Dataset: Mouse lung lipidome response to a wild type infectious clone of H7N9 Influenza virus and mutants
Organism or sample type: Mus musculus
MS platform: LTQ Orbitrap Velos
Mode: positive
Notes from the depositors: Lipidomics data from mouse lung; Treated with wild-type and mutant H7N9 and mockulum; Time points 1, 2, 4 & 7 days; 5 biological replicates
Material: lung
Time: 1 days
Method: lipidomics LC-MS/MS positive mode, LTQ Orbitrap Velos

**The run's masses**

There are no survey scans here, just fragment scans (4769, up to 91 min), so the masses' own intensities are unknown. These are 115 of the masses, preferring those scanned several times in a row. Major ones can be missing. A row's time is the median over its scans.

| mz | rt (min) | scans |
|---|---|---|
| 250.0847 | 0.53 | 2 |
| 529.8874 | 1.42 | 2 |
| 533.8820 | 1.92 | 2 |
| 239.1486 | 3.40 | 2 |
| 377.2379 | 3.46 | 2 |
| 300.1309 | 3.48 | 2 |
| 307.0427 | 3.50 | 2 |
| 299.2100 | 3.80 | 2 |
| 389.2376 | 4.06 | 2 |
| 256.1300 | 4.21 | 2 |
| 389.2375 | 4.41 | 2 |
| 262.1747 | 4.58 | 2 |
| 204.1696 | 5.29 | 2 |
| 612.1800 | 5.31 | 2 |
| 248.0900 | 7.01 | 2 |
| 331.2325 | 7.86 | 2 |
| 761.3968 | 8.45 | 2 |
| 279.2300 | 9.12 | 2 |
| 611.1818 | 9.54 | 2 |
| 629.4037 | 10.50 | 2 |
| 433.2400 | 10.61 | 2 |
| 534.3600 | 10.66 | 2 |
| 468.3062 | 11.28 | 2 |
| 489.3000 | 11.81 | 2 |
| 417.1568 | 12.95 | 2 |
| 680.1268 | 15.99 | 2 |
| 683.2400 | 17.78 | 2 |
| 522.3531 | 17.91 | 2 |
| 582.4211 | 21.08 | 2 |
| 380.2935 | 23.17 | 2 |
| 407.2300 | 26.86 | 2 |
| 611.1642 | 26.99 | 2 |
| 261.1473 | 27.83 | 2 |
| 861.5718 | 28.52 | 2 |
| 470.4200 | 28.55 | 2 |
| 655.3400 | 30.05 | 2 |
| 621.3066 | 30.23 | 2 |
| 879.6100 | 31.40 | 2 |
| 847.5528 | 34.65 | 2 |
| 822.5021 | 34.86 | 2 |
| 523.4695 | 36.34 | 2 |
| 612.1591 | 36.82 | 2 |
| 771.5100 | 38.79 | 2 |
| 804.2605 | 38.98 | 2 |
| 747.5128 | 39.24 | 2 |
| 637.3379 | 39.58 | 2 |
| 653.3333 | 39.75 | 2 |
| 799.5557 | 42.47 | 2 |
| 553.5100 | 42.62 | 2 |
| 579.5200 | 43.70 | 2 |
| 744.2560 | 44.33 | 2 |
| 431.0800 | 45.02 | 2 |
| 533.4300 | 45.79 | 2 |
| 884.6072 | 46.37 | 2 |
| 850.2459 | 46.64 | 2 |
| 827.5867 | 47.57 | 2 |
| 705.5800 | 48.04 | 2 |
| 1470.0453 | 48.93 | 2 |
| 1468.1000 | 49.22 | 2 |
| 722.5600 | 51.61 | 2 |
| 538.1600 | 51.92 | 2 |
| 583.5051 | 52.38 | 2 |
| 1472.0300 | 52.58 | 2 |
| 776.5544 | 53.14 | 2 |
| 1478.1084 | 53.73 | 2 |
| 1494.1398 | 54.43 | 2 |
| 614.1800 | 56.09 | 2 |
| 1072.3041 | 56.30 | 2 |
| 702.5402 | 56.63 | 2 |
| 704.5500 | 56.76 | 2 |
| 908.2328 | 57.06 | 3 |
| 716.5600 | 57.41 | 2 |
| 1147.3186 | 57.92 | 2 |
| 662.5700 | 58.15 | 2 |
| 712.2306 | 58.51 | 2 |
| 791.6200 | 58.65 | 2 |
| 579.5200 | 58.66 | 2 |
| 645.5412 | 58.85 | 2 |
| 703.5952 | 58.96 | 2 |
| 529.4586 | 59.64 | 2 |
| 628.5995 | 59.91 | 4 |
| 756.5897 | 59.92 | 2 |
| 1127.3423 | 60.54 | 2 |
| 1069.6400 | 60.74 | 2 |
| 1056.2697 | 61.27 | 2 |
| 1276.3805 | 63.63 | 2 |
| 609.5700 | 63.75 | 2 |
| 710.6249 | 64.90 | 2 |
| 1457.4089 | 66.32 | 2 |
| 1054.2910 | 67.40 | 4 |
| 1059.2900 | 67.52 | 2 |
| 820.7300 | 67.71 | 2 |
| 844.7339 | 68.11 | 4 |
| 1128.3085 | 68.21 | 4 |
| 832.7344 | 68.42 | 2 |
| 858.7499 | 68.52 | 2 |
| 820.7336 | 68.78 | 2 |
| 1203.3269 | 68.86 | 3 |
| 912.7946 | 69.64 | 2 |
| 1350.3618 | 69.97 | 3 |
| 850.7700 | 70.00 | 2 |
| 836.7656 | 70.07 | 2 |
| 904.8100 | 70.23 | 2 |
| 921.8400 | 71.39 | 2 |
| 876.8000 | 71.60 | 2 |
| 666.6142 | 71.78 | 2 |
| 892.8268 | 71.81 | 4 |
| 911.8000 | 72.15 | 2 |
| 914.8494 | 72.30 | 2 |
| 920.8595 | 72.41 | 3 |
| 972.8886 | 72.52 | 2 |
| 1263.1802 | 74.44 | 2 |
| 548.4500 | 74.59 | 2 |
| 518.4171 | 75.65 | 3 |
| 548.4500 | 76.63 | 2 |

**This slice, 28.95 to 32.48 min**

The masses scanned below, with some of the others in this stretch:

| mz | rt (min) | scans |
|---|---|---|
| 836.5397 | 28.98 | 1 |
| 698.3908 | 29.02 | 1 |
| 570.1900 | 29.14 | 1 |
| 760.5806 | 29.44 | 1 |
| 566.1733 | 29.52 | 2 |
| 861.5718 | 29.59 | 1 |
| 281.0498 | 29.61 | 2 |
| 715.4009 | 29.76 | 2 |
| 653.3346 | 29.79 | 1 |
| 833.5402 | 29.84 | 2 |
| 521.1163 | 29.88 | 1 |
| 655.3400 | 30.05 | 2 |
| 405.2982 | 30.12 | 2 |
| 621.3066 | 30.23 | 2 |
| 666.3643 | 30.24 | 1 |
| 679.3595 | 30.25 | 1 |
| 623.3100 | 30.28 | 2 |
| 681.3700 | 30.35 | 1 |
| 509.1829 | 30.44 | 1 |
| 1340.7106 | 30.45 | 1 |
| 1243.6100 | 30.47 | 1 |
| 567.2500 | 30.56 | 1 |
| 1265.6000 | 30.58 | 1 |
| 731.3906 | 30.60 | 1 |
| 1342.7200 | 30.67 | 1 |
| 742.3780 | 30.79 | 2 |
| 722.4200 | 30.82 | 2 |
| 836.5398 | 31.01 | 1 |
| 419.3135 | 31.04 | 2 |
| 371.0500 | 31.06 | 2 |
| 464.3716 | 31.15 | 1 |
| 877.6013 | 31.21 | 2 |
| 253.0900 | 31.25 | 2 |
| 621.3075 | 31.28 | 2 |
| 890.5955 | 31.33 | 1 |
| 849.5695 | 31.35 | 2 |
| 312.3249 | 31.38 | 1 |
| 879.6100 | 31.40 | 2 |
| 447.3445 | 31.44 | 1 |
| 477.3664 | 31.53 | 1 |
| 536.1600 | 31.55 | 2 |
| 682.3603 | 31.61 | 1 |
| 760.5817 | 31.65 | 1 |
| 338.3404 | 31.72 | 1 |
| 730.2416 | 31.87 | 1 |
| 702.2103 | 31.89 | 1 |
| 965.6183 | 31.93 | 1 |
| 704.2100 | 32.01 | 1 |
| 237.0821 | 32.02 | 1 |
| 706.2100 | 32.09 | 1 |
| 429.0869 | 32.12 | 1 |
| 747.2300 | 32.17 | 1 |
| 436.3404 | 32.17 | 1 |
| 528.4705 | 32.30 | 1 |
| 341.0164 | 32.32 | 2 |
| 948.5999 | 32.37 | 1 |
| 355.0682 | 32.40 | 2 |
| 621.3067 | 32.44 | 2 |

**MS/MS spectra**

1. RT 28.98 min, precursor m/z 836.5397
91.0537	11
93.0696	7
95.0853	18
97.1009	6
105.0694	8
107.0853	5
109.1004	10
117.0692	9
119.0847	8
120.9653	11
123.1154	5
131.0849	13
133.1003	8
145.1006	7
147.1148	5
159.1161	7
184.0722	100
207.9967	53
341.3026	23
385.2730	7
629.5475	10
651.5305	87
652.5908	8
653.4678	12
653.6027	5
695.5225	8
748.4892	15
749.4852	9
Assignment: The ion is C46H79NO10P+. Confidence 1.00. Class: Glycerophospholipids.
Fragment ions: 91.0537 C7H7+; 93.0696 C7H9+; 95.0853 C7H11+; 97.1009 C7H13+; 105.0694 C8H9+; 107.0853 C8H11+; 109.1004 C8H13+; 117.0692 C9H9+; 119.0847 C9H11+; 123.1154 C9H15+; 131.0849 C10H11+; 133.1003 C10H13+; 145.1006 C11H13+; 159.1161 C12H15+; 184.0722 C5H15NO4P+; 341.3026 C21H41O3+; 385.2730 C25H37O3+; 629.5475 C41H73O4+; 653.4678 C41H66O4P+; 695.5225 C44H71O6+; 748.4892 C42H71NO8P+ (C4H8O2 lost)

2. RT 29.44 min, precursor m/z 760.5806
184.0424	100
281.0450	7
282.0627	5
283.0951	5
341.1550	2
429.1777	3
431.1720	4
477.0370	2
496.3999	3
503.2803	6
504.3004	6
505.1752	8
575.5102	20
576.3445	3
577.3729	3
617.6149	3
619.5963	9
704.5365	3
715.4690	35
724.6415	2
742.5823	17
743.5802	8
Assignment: The ion is C42H83NO8P+. Confidence 0.95. Class: Glycerophospholipids.

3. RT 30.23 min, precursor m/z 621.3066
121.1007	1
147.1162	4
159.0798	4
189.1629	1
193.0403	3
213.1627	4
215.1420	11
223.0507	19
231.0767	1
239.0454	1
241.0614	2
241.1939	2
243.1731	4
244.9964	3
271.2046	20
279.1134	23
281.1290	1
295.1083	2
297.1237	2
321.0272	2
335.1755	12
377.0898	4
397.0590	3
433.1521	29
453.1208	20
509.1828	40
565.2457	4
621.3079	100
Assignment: C33H51O7P2+; most likely C33H50O7P2 as [M+H]+. No structure assigned. Confidence 0.96. Class: Benzene and substituted derivatives.
Fragment ions: 147.1162 C11H15+; 159.0798 C11H11O+; 213.1627 C16H21+; 215.1420 C15H19O+; 223.0507 C11H12O3P+; 241.0614 C11H14O4P+; 241.1939 C18H25+; 243.1731 C17H23O+; 244.9964 C5H11O7P2+; 271.2046 C19H27O+; 279.1134 C15H20O3P+; 295.1083 C15H20O4P+; 297.1237 C15H22O4P+; 321.0272 C11H15O7P2+; 335.1755 C19H28O3P+; 377.0898 C15H23O7P2+; 397.0590 C17H19O7P2+; 433.1521 C19H31O7P2+; 453.1208 C21H27O7P2+; 509.1828 C25H35O7P2+; 565.2457 C29H43O7P2+ (C4H8 lost); 621.3079 C33H51O7P2+ precursor

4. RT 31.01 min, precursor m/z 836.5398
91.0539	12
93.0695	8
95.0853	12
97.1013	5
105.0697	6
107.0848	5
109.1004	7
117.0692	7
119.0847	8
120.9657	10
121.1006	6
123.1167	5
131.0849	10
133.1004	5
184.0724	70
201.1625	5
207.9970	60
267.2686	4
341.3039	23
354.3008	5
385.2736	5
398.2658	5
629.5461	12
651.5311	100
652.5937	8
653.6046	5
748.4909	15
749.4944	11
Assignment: [M+H]+ of PS 40:6, C46H78NO10P. Confidence 0.98.
Fragment ions: 91.0539 C7H7+; 93.0695 C7H9+; 95.0853 C7H11+; 97.1013 C7H13+; 105.0697 C8H9+; 107.0848 C8H11+; 109.1004 C8H13+; 117.0692 C9H9+; 119.0847 C9H11+; 121.1006 C9H13+; 123.1167 C9H15+; 131.0849 C10H11+; 133.1004 C10H13+; 184.0724 C5H15NO4P+; 201.1625 C15H21+; 267.2686 C18H35O+; 341.3039 C21H41O3+; 354.3008 C21H40NO3+; 385.2736 C25H37O3+; 629.5461 C41H73O4+; 748.4909 C42H71NO8P+ (C4H8O2 lost)

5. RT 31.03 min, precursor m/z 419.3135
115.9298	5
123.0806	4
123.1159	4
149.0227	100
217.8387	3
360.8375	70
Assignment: C26H43O4+; most likely C26H42O4 as [M+H]+. No structure assigned. Confidence 0.87.
Fragment ions: 123.0806 C8H11O+; 123.1159 C9H15+; 149.0227 C8H5O3+

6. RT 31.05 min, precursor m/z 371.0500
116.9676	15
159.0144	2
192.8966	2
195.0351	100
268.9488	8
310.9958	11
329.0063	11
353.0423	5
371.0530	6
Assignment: Likely metal adduct ion. This scan alone may not settle the call. Confidence 0.69.

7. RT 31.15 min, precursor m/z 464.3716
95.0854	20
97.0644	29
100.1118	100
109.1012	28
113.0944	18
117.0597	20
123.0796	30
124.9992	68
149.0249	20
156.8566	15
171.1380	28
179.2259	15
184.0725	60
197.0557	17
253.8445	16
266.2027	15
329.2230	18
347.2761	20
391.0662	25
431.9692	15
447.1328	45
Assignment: Low-mass fragments fit 171.1380 C10H19O2+, 109.1012 C8H13+, 100.1118 C6H14N+, 97.0644 C6H9O+, 95.0854 C7H11+.

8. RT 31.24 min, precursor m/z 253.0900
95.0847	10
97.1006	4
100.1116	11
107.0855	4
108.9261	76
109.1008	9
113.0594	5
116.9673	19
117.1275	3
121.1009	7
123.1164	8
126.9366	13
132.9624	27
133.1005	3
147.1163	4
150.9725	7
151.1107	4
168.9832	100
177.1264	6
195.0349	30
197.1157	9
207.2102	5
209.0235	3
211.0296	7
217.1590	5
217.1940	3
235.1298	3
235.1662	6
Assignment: Low-mass fragments fit 123.1164 C9H15+, 121.1009 C9H13+, 113.0594 C6H9O2+, 109.1008 C8H13+, 95.0847 C7H11+.

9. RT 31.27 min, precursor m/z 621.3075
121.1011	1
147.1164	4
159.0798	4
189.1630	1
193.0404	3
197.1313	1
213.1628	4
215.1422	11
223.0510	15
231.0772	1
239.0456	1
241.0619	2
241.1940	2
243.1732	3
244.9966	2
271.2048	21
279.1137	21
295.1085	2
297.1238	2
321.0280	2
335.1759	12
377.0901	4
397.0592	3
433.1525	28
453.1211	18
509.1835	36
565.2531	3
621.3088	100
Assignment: C33H51O7P2+; most likely C33H50O7P2 as [M+H]+. No structure assigned. Confidence 0.96. Class: Benzene and substituted derivatives.
Fragment ions: 147.1164 C11H15+; 159.0798 C11H11O+; 213.1628 C16H21+; 215.1422 C15H19O+; 223.0510 C11H12O3P+; 241.0619 C11H14O4P+; 241.1940 C18H25+; 243.1732 C17H23O+; 244.9966 C5H11O7P2+; 271.2048 C19H27O+; 279.1137 C15H20O3P+; 295.1085 C15H20O4P+; 297.1238 C15H22O4P+; 321.0280 C11H15O7P2+; 335.1759 C19H28O3P+; 377.0901 C15H23O7P2+; 397.0592 C17H19O7P2+; 433.1525 C19H31O7P2+; 453.1211 C21H27O7P2+; 509.1835 C25H35O7P2+; 621.3088 C33H51O7P2+ precursor

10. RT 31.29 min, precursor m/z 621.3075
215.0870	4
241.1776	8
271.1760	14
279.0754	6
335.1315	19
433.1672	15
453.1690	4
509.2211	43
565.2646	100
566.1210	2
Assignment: The ion is C33H51O7P2+. This scan alone may not settle the call.

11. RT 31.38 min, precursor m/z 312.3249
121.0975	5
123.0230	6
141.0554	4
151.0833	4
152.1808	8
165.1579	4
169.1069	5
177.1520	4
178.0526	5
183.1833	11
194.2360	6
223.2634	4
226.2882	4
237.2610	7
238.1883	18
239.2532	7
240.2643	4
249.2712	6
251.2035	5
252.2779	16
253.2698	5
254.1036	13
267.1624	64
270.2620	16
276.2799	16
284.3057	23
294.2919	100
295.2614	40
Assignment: Best ion formula, uncertain: C20H42NO+.

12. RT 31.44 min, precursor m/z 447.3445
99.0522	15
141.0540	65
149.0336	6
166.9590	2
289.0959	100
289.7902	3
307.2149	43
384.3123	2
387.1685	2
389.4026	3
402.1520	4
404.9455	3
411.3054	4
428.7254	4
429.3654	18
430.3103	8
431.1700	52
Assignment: Best ion formula, uncertain: C28H47O4+. This scan alone may not settle the call. Much of the strong signal is not assigned to this ion.

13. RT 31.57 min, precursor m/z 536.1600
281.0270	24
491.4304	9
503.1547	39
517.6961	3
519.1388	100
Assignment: Likely siloxane background ion. This scan alone may not settle the call. Confidence 0.93.

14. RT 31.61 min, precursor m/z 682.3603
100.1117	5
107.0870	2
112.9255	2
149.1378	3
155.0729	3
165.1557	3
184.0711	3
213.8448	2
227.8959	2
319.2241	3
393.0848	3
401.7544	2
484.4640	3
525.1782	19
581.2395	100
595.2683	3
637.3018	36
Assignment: Losses from the precursor: C2H7N to 637.3018. Candidate ion formulas, none certain: C44H48N3O4+, score 0.10.

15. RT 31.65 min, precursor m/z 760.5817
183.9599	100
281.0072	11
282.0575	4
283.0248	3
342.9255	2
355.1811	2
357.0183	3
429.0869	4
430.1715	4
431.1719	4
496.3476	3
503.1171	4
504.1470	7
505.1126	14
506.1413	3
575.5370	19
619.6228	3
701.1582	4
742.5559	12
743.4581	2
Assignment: Best ion formula, uncertain: C42H83NO8P+. This scan alone may not settle the call. Much of the strong signal is not assigned to this ion.

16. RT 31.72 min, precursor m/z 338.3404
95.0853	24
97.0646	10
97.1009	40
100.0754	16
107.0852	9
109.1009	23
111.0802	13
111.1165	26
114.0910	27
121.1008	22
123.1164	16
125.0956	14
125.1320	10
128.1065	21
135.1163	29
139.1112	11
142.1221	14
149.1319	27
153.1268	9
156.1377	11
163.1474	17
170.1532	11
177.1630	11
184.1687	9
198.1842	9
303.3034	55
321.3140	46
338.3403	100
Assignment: C22H44NO+; most likely C22H43NO as [M+H]+. No structure assigned. Confidence 0.97.
Fragment ions: 95.0853 C7H11+; 97.0646 C6H9O+; 97.1009 C7H13+; 100.0754 C5H10NO+; 107.0852 C8H11+; 109.1009 C8H13+; 111.0802 C7H11O+; 111.1165 C8H15+; 114.0910 C6H12NO+; 121.1008 C9H13+; 123.1164 C9H15+; 125.0956 C8H13O+; 125.1320 C9H17+; 128.1065 C7H14NO+; 135.1163 C10H15+; 139.1112 C9H15O+; 142.1221 C8H16NO+; 149.1319 C11H17+; 153.1268 C10H17O+; 156.1377 C9H18NO+; 163.1474 C12H19+; 170.1532 C10H20NO+; 177.1630 C13H21+; 184.1687 C11H22NO+; 198.1842 C12H24NO+; 303.3034 C22H39+ (H2O + NH3 lost); 321.3140 C22H41O+ (NH3 lost); 338.3403 C22H44NO+ precursor

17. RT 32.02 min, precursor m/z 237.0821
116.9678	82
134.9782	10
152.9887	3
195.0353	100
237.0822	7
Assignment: Likely inorganic or metal-containing ion. Confidence 0.93.

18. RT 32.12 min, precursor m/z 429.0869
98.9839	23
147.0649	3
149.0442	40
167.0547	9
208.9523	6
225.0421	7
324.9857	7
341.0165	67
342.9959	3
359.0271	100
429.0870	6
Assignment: Likely siloxane background ion. Confidence 0.95.

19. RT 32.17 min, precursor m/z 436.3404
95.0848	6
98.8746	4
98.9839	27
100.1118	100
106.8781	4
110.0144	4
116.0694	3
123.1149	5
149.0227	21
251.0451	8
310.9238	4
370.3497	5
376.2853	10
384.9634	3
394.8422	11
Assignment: Candidate ion formulas, none certain: C26H46NO4+, score 0.71. If right, neutral C26H45NO4, [M+H]+. Assuming C26H46NO4+: peaks explained: 149.0227 C8H5O3+, 100.1118 C6H14N+, 95.0848 C7H11+.

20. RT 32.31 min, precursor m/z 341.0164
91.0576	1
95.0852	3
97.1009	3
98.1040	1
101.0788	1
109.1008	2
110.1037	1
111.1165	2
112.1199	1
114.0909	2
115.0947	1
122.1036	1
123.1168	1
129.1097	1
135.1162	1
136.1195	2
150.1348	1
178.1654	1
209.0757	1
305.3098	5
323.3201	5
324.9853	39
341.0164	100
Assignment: Low-mass fragments fit 109.1008 C8H13+, 97.1009 C7H13+, 95.0852 C7H11+. Candidate ion formulas, none certain: C10H15O9P2+, score 0.20.

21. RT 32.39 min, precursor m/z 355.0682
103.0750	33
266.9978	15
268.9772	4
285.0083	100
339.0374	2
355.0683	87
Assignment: Likely siloxane background ion. Confidence 0.95.

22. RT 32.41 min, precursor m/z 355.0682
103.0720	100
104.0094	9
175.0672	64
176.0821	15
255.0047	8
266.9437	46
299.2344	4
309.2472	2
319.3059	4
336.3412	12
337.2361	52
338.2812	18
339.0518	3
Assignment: Likely siloxane background ion. This scan alone may not settle the call. Confidence 0.93.

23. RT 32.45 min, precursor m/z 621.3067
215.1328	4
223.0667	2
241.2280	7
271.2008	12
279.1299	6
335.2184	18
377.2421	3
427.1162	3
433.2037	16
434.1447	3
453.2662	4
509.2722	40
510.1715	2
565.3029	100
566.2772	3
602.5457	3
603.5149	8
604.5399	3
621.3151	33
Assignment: The ion is C33H51O7P2+. This scan alone may not settle the call. Much of the strong signal is not assigned to this ion.

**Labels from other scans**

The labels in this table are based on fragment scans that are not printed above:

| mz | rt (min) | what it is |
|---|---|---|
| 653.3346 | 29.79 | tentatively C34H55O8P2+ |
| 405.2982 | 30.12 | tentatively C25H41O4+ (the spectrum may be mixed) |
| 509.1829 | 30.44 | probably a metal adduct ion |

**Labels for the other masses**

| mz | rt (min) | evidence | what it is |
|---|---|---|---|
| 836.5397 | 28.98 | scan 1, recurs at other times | C46H79NO10P+ (perhaps background, or a peak's tail) |
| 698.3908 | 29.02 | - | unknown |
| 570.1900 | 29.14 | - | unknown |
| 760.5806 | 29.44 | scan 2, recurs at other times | C42H83NO8P+ (perhaps background, or a peak's tail) |
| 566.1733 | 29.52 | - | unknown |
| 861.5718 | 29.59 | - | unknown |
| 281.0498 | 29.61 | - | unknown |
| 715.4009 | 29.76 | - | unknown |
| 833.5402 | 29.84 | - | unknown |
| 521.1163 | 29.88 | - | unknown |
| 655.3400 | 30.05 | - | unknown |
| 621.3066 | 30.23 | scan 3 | probably C33H50O7P2 [M+H]+ |
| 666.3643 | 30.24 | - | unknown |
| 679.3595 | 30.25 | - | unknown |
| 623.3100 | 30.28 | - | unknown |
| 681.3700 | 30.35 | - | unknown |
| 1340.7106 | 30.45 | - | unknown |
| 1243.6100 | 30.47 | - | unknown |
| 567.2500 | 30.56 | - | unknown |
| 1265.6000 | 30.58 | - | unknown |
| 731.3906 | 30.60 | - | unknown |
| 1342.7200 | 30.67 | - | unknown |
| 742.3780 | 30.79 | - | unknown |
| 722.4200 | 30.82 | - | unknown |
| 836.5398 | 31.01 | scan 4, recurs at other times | PS 40:6, C46H78NO10P [M+H]+ (perhaps background, or a peak's tail) |
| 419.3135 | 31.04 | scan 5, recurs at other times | probably C26H42O4 [M+H]+ (perhaps background, or a peak's tail) |
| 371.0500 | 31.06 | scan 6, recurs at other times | probably a metal adduct ion (perhaps background, or a peak's tail) |
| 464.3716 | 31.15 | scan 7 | unknown |
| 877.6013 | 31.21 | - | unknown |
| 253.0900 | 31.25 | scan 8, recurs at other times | unknown (perhaps background, or a peak's tail) |
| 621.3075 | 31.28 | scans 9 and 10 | probably C33H50O7P2 [M+H]+ |
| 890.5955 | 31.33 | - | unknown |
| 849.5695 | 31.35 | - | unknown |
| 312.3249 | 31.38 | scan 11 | tentatively C20H42NO+ |
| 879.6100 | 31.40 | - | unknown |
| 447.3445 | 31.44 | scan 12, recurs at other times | tentatively C28H47O4+ (the spectrum may be mixed) (perhaps background, or a peak's tail) |
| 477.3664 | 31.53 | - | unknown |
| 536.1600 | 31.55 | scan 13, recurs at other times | probably a siloxane background ion (perhaps background, or a peak's tail) |
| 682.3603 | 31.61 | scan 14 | unknown |
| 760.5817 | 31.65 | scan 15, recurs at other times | tentatively C42H83NO8P+ (the spectrum may be mixed) (perhaps background, or a peak's tail) |
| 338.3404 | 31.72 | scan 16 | probably C22H43NO [M+H]+ |
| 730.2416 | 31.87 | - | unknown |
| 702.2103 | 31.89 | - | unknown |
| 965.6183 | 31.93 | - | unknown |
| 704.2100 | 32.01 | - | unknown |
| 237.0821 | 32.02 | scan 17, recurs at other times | probably an inorganic or metal-containing ion (perhaps background, or a peak's tail) |
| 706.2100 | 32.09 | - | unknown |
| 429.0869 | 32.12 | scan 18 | probably a siloxane background ion |
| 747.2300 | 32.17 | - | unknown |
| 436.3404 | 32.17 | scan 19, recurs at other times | unknown (perhaps background, or a peak's tail) |
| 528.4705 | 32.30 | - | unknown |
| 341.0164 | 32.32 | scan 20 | unknown |
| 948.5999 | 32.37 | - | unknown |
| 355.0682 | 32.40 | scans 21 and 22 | probably a siloxane background ion |
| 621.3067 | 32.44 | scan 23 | probably C33H51O7P2+ (the spectrum may be mixed) |